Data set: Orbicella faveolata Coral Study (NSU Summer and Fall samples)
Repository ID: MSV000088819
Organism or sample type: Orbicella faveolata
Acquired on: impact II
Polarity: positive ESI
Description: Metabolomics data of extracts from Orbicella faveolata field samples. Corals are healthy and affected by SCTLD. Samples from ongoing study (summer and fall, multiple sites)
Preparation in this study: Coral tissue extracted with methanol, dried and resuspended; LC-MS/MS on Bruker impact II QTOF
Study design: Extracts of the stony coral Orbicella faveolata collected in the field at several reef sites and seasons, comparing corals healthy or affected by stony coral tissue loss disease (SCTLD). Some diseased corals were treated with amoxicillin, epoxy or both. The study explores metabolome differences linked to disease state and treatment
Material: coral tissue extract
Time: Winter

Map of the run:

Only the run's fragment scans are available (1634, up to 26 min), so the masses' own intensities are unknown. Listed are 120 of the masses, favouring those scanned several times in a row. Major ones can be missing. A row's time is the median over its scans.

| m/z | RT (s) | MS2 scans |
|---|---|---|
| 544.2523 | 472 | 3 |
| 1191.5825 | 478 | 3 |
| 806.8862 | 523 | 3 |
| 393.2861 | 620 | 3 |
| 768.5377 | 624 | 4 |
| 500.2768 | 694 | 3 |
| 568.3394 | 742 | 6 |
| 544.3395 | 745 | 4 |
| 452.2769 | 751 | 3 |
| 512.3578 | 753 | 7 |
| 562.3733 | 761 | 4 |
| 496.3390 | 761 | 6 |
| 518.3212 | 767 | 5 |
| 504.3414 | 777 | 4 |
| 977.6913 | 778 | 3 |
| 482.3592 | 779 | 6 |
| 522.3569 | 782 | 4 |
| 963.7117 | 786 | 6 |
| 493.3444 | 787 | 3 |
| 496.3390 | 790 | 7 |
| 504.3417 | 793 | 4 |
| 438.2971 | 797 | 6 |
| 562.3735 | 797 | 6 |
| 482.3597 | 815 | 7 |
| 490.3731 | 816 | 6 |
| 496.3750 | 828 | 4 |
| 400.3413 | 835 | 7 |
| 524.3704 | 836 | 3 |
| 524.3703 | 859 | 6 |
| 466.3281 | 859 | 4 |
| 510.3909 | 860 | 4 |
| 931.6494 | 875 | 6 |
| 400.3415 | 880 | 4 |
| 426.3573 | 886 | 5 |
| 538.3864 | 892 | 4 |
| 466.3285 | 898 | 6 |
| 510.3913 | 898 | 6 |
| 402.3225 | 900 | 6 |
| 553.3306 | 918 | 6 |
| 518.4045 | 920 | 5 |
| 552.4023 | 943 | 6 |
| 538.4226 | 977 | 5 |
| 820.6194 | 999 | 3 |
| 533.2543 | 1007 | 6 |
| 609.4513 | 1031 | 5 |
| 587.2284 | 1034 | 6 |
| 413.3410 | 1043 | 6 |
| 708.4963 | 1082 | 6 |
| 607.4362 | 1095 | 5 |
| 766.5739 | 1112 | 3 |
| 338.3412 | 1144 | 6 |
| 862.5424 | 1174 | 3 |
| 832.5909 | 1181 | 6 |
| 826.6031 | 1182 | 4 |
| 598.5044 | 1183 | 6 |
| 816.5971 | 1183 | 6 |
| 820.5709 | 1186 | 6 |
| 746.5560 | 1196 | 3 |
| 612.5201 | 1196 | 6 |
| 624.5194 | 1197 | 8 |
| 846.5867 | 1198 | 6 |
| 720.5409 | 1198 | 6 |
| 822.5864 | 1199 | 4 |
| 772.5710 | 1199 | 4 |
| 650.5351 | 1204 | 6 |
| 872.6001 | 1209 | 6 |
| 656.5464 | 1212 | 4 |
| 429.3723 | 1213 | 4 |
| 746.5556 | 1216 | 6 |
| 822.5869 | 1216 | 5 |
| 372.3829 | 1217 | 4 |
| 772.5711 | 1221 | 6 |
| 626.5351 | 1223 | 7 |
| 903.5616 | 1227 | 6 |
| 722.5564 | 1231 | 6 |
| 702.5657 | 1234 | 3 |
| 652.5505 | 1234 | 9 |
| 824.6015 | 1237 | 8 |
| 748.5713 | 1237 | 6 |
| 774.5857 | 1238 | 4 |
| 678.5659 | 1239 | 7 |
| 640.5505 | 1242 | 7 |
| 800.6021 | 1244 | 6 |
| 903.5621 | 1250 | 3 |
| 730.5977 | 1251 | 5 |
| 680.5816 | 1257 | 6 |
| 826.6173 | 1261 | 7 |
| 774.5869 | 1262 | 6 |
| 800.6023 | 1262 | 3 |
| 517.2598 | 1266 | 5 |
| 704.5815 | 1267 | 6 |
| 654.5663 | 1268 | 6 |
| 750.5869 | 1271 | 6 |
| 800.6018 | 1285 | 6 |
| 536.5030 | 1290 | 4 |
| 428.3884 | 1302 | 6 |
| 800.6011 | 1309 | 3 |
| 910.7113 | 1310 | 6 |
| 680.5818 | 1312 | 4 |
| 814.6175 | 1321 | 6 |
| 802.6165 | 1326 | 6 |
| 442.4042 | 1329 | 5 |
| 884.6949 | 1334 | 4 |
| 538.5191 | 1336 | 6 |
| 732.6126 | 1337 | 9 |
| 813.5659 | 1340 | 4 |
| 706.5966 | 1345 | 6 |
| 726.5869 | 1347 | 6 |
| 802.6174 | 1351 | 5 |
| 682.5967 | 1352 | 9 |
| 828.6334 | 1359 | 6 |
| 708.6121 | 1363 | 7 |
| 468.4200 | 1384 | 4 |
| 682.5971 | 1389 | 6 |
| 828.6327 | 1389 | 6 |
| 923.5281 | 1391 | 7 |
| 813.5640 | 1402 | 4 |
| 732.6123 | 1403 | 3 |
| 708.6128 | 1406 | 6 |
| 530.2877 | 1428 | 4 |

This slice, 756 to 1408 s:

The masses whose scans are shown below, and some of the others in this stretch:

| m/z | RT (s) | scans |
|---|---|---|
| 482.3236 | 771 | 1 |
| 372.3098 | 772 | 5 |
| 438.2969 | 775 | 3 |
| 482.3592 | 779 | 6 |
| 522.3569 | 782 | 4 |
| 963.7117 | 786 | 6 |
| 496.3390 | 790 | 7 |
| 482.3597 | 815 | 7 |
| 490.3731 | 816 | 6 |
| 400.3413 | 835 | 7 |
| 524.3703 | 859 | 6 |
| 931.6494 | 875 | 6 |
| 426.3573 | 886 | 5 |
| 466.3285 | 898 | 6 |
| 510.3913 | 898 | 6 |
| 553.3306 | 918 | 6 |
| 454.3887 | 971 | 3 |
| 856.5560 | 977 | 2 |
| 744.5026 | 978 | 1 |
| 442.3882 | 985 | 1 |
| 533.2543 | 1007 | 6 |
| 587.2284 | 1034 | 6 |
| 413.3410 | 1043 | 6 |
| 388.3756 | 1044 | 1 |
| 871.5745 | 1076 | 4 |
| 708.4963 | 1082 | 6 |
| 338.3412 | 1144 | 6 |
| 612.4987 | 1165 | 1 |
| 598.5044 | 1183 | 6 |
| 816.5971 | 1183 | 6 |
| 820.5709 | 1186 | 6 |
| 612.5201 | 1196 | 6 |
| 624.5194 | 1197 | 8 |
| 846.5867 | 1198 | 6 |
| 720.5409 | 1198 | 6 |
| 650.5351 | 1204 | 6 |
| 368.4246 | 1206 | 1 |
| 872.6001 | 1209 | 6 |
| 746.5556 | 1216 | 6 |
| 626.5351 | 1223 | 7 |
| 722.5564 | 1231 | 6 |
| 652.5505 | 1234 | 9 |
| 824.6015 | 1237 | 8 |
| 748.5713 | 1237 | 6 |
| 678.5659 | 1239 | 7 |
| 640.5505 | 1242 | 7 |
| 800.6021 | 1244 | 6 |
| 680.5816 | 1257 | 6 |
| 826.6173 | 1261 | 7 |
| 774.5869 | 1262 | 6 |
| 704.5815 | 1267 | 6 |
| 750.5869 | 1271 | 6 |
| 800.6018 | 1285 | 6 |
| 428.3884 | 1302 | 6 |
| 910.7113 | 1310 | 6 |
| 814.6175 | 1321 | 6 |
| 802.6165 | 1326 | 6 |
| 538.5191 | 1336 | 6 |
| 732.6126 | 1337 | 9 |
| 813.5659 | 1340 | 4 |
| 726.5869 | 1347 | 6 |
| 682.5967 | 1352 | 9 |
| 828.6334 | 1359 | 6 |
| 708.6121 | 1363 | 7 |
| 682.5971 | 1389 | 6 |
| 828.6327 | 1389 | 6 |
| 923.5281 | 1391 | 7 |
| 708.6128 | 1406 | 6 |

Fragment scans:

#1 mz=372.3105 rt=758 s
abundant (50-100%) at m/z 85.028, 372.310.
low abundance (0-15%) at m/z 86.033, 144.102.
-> Composition C21H42NO4+; not identified further. (p = 0.99).
Fragment ions:
- 85.028 = C4H5O2+
- 372.310 = C21H42NO4+ (precursor)

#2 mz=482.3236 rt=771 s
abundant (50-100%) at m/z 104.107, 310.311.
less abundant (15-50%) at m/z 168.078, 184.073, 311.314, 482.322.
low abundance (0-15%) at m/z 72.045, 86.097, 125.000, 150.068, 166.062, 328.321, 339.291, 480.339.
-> Tentative composition C23H49NO7P+. This scan alone may not settle the call. (p = 0.71).
Fragment ions:
- 72.045 = C3H6NO+
- 86.097 = C5H12N+
- 104.107 = C5H14NO+
- 125.000 = C2H6O4P+
- 168.078 = C5H15NO3P+
- 184.073 = C5H15NO4P+
- 310.311 = C20H40NO+
- 328.321 = C20H42NO2+
- 339.291 = C21H39O3+
- 482.322 = C23H49NO7P+ (precursor)
Candidates for C23H48NO7P [M+H]+, with the chance of each:
- GP-NAE 18:0, CCCCCCCCCCCCCCCCCC(=O)NCCOP(=O)(O)OCC(O)CO 31%
- CCCCCCCCCCCCCCCCCC(=O)C(CN)OP(=O)(O)OCC(O)CO 3%
- other 66%

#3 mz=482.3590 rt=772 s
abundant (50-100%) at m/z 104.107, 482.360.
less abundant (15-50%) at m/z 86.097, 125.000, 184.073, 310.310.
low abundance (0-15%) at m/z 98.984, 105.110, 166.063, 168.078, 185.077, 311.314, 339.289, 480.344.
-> LPC O-16:0, C24H52NO6P, [M+H]+ (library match). The spectrum gives chain length, not branching or attachment site.
Fragment ions:
- 86.097 = C5H12N+
- 98.984 = H4O4P+
- 104.107 = C5H14NO+
- 125.000 = C2H6O4P+
- 166.063 = C5H13NO3P+
- 184.073 = C5H15NO4P+
- 482.360 = C24H53NO6P+ (precursor)

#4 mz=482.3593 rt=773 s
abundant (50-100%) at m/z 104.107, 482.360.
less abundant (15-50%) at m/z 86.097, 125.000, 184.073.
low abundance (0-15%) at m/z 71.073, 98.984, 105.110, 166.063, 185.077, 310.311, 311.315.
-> [M+H]+ of LPC O-16:0, C24H52NO6P; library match, given at the level the spectrum supports.
Fragment ions:
- 86.097 = C5H12N+
- 98.984 = H4O4P+
- 104.107 = C5H14NO+
- 125.000 = C2H6O4P+
- 166.063 = C5H13NO3P+
- 184.073 = C5H15NO4P+
- 482.360 = C24H53NO6P+ (precursor)

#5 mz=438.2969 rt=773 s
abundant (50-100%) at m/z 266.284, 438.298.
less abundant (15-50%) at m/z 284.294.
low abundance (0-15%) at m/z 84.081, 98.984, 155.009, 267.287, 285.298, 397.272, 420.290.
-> C21H44NO6P, seen as [M+H]+: LPE O-16:1. The chain is known only by its carbons and double bonds.
Fragment ions:
- 84.081 = C5H10N+
- 98.984 = H4O4P+
- 266.284 = C18H36N+
- 284.294 = C18H38NO+
- 438.298 = C21H45NO6P+ (precursor)

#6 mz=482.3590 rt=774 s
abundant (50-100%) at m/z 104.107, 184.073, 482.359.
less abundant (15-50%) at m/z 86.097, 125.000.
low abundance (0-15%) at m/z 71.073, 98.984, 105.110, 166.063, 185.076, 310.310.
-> C24H52NO6P, seen as [M+H]+: LPC O-16:0.
Fragment ions:
- 86.097 = C5H12N+
- 98.984 = H4O4P+
- 104.107 = C5H14NO+
- 125.000 = C2H6O4P+
- 166.063 = C5H13NO3P+
- 184.073 = C5H15NO4P+
- 482.359 = C24H53NO6P+ (precursor)

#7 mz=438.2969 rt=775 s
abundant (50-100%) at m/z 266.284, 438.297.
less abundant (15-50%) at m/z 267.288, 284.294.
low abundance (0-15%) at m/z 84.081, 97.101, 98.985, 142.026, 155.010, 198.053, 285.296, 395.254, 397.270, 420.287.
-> [M+H]+ of C21H44NO6P. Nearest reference: LPE O-16:1; the fit is partial. Double-bond position and branching are not determined.
Fragment ions:
- 84.081 = C5H10N+
- 97.101 = C7H13+
- 98.985 = H4O4P+
- 142.026 = C2H9NO4P+
- 155.010 = C3H8O5P+
- 198.053 = C5H13NO5P+
- 266.284 = C18H36N+
- 284.294 = C18H38NO+
- 420.287 = C21H43NO5P+ loss of H2O
- 438.297 = C21H45NO6P+ (precursor)

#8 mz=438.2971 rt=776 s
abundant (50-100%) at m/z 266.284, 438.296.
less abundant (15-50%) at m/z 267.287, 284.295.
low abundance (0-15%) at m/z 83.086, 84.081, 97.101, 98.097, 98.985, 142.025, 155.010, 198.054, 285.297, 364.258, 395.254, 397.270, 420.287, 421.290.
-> [M+H]+ of LPE O-16:1, C21H44NO6P; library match, given at the level the spectrum supports.
Fragment ions:
- 83.086 = C6H11+
- 84.081 = C5H10N+
- 97.101 = C7H13+
- 98.097 = C6H12N+
- 98.985 = H4O4P+
- 155.010 = C3H8O5P+
- 266.284 = C18H36N+
- 284.295 = C18H38NO+
- 420.287 = C21H43NO5P+ loss of H2O
- 438.296 = C21H45NO6P+ (precursor)

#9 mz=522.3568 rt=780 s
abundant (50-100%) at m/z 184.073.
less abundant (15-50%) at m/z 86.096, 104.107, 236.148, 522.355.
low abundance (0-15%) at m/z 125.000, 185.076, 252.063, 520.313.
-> [M+H]+ of LPC 18:1, C26H52NO7P (rule-based lipid annotation).
Fragment ions:
- 86.096 = C5H12N+
- 104.107 = C5H14NO+
- 125.000 = C2H6O4P+
- 184.073 = C5H15NO4P+
- 522.355 = C26H53NO7P+ (precursor)

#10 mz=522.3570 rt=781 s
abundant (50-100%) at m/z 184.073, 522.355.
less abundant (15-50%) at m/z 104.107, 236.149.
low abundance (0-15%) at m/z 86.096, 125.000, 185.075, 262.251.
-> lysophosphatidylcholine; LPC 18:1; C26H52NO7P; [M+H]+.
Fragment ions:
- 86.096 = C5H12N+
- 104.107 = C5H14NO+
- 125.000 = C2H6O4P+
- 184.073 = C5H15NO4P+
- 522.355 = C26H53NO7P+ (precursor)

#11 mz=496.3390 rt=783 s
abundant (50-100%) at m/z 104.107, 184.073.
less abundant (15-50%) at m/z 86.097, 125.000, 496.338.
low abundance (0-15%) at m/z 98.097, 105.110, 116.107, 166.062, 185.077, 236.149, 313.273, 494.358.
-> Level 3: LPC 16:0 | C24H50NO7P | [M+H]+. The spectrum gives chain length, not branching or attachment site.
Fragment ions:
- 86.097 = C5H12N+
- 104.107 = C5H14NO+
- 116.107 = C6H14NO+
- 125.000 = C2H6O4P+
- 166.062 = C5H13NO3P+
- 184.073 = C5H15NO4P+
- 496.338 = C24H51NO7P+ (precursor)

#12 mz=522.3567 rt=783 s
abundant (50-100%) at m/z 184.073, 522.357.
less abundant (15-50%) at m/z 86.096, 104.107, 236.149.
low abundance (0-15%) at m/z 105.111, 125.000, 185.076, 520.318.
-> Fragments are those of a lysophosphatidylcholine. Mass fits LPC 18:1, C26H52NO7P, as [M+H]+.
Fragment ions:
- 86.096 = C5H12N+
- 104.107 = C5H14NO+
- 125.000 = C2H6O4P+
- 184.073 = C5H15NO4P+
- 522.357 = C26H53NO7P+ (precursor)

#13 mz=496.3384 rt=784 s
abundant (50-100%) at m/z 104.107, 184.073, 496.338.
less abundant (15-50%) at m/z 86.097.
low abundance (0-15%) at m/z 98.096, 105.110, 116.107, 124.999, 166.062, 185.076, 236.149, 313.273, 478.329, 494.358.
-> Fragments are those of a lysophosphatidylcholine. Mass fits LPC 16:0, C24H50NO7P, as [M+H]+.
Fragment ions:
- 86.097 = C5H12N+
- 98.096 = C6H12N+
- 104.107 = C5H14NO+
- 116.107 = C6H14NO+
- 124.999 = C2H6O4P+
- 184.073 = C5H15NO4P+
- 496.338 = C24H51NO7P+ (precursor)

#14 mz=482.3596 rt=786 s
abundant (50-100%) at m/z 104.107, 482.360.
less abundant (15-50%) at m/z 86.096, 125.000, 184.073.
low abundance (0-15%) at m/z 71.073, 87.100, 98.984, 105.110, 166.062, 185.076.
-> Lipid LPC O-16:0 (C24H52NO6P, [M+H]+), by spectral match.
Fragment ions:
- 86.096 = C5H12N+
- 98.984 = H4O4P+
- 104.107 = C5H14NO+
- 125.000 = C2H6O4P+
- 166.062 = C5H13NO3P+
- 184.073 = C5H15NO4P+
- 482.360 = C24H53NO6P+ (precursor)

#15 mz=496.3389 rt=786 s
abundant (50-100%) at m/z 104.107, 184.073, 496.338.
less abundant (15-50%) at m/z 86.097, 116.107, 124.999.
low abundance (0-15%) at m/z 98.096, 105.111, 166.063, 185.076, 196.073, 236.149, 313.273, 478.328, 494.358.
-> Fragments are those of a lysophosphatidylcholine. Mass fits LPC 16:0, C24H50NO7P, as [M+H]+. The spectrum gives chain length, not branching or attachment site.
Fragment ions:
- 86.097 = C5H12N+
- 98.096 = C6H12N+
- 104.107 = C5H14NO+
- 116.107 = C6H14NO+
- 124.999 = C2H6O4P+
- 184.073 = C5H15NO4P+
- 496.338 = C24H51NO7P+ (precursor)

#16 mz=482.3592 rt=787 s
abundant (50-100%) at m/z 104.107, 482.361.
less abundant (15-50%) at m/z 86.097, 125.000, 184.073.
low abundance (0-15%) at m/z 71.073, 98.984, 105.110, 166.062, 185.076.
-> Lipid LPC O-16:0 (C24H52NO6P, [M+H]+), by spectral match.
Fragment ions:
- 86.097 = C5H12N+
- 98.984 = H4O4P+
- 104.107 = C5H14NO+
- 125.000 = C2H6O4P+
- 166.062 = C5H13NO3P+
- 184.073 = C5H15NO4P+
- 482.361 = C24H53NO6P+ (precursor)

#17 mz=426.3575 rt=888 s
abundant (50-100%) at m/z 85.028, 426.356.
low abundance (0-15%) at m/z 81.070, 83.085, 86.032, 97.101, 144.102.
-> acylcarnitine; CAR 18:1; C25H47NO4; [M+H]+.
Fragment ions:
- 85.028 = C4H5O2+
- 144.102 = C7H14NO2+
- 426.356 = C25H48NO4+ (precursor)

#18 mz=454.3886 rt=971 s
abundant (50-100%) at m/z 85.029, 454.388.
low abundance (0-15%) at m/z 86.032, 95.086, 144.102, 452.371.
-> A weak lead: CAR 20:1, C27H52NO4, [M]+. (p = 0.59).
Fragment ions:
- 85.029 = C4H5O2+
- 95.086 = C7H11+
- 144.102 = C7H14NO2+
- 454.388 = C27H52NO4+ (precursor)

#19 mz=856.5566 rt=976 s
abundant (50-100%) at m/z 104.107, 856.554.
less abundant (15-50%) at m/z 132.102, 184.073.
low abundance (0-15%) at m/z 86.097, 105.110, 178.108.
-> By mass alone: 132.102 C6H14NO2+, 104.107 C5H14NO+. Often a marker: 104.107 (choline); isomers are possible.

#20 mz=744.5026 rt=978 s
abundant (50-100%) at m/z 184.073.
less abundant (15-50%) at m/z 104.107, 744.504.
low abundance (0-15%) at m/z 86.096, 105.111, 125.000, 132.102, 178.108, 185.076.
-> By mass alone: 104.107 C5H14NO+, 86.096 C5H12N+. Often a marker: 104.107 (choline); isomers are possible.

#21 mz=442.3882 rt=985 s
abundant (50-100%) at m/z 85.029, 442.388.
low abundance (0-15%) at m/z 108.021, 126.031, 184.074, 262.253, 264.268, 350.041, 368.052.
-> Tentative composition C26H52NO4+. (p = 0.81).
Fragment ions:
- 85.029 = C4H5O2+
- 126.031 = C6H6O3+•
- 264.268 = C18H34N+
- 442.388 = C26H52NO4+ (precursor)

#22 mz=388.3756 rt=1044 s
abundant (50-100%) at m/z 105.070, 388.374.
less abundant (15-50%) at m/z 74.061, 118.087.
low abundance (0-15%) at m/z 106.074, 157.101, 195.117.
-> By mass alone: 157.101 C12H13+, 118.087 C5H12NO2+, 105.070 C8H9+, 74.061 C3H8NO+.

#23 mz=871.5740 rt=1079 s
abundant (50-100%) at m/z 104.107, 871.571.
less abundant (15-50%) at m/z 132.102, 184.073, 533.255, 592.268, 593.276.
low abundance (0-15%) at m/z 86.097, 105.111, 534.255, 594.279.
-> By mass alone: 132.102 C6H14NO2+, 104.107 C5H14NO+, 86.097 C5H12N+. Often a marker: 104.107 (choline); isomers are possible.

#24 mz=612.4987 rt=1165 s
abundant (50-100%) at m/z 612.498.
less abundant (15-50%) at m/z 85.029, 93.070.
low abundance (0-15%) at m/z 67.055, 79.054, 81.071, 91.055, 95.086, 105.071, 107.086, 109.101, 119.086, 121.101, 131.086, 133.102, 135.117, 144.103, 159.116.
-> Tentative formulas, best first: C39H66NO4+ 0.58. Under C39H66NO4+: fragments: 159.116 C12H15+, 135.117 C10H15+, 133.102 C10H13+, 131.086 C10H11+, 121.101 C9H13+, 119.086 C9H11+, 109.101 C8H13+, 107.086 C8H11+, 105.071 C8H9+, 95.086 C7H11+, 93.070 C7H9+, 91.055 C7H7+, 85.029 C4H5O2+, 81.071 C6H9+, 79.054 C6H7+, 67.055 C5H7+.

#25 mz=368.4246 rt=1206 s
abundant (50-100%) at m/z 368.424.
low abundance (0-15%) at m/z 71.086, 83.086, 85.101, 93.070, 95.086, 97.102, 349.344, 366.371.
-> Tentative composition C25H54N+.

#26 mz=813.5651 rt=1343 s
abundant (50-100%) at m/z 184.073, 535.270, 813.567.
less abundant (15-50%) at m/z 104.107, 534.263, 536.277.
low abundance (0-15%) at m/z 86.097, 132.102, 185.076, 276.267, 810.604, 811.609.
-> By mass alone: 132.102 C6H14NO2+, 104.107 C5H14NO+. Often a marker: 104.107 (choline); isomers are possible.

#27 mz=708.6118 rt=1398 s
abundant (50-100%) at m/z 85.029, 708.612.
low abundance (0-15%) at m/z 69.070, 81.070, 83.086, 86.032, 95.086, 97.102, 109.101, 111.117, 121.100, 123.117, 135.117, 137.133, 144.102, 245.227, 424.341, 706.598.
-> Level 4: C43H82NO6+.
Fragment ions:
- 83.086 = C6H11+
- 85.029 = C4H5O2+
- 95.086 = C7H11+
- 97.102 = C7H13+
- 109.101 = C8H13+
- 111.117 = C8H15+
- 708.612 = C43H82NO6+ (precursor)

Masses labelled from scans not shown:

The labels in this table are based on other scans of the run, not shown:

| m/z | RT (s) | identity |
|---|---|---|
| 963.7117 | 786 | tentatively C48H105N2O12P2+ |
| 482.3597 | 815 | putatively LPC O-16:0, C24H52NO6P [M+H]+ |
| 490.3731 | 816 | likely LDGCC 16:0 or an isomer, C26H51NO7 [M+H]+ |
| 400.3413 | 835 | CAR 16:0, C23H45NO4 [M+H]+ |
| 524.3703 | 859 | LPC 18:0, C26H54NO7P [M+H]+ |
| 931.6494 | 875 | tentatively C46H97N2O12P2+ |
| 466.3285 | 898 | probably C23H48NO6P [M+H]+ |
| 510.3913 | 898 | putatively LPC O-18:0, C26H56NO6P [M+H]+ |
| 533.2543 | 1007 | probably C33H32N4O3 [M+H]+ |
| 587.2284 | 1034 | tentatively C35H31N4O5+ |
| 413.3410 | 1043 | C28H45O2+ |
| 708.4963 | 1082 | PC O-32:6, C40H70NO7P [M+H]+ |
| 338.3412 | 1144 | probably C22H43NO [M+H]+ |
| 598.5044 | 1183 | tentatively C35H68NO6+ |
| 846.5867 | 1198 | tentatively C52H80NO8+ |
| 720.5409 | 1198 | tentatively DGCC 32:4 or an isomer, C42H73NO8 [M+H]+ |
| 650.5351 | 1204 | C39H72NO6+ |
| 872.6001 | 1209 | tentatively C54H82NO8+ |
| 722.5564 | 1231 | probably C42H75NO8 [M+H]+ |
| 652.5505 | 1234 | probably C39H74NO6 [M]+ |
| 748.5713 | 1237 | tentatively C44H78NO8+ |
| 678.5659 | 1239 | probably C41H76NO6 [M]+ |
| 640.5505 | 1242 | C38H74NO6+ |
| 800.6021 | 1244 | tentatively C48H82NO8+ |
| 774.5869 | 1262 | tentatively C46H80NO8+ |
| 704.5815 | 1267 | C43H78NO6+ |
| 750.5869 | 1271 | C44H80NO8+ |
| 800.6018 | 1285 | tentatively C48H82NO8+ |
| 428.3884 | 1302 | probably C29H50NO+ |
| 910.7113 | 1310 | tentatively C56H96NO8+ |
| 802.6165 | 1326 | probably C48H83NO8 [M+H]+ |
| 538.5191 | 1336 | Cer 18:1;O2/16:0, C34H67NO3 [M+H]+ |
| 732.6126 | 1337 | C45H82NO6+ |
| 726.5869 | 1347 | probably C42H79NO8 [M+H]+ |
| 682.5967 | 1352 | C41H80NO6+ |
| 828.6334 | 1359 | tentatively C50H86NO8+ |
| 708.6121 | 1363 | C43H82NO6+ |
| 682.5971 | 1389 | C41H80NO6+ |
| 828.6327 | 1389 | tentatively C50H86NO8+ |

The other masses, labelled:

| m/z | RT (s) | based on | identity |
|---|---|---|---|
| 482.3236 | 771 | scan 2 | tentatively C23H49NO7P+ |
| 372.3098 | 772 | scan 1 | C21H42NO4+ |
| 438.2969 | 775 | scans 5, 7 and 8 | putatively LPE O-16:1, C21H44NO6P [M+H]+ |
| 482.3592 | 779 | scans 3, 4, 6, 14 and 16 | putatively LPC O-16:0, C24H52NO6P [M+H]+ |
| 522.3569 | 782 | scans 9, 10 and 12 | LPC 18:1, C26H52NO7P [M+H]+ |
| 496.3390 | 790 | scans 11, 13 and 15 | LPC 16:0, C24H50NO7P [M+H]+ |
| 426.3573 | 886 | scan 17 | CAR 18:1, C25H47NO4 [M+H]+ |
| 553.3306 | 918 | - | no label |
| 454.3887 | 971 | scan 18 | tentatively CAR 20:1, C27H52NO4 [M]+ |
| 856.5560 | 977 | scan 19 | no label |
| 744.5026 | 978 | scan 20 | no label |
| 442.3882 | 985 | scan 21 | tentatively C26H52NO4+ |
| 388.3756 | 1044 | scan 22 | no label |
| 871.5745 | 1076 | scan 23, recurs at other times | no label (perhaps background, or a peak's tail) |
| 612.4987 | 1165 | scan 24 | no label |
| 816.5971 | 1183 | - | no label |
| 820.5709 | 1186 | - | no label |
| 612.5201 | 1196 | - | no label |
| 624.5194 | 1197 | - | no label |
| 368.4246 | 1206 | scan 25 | tentatively C25H54N+ |
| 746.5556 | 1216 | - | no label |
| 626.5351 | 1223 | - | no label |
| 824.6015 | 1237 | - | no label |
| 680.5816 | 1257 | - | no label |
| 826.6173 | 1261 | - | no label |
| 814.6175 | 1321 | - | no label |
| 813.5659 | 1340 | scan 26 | no label |
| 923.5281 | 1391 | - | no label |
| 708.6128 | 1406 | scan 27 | C43H82NO6+ |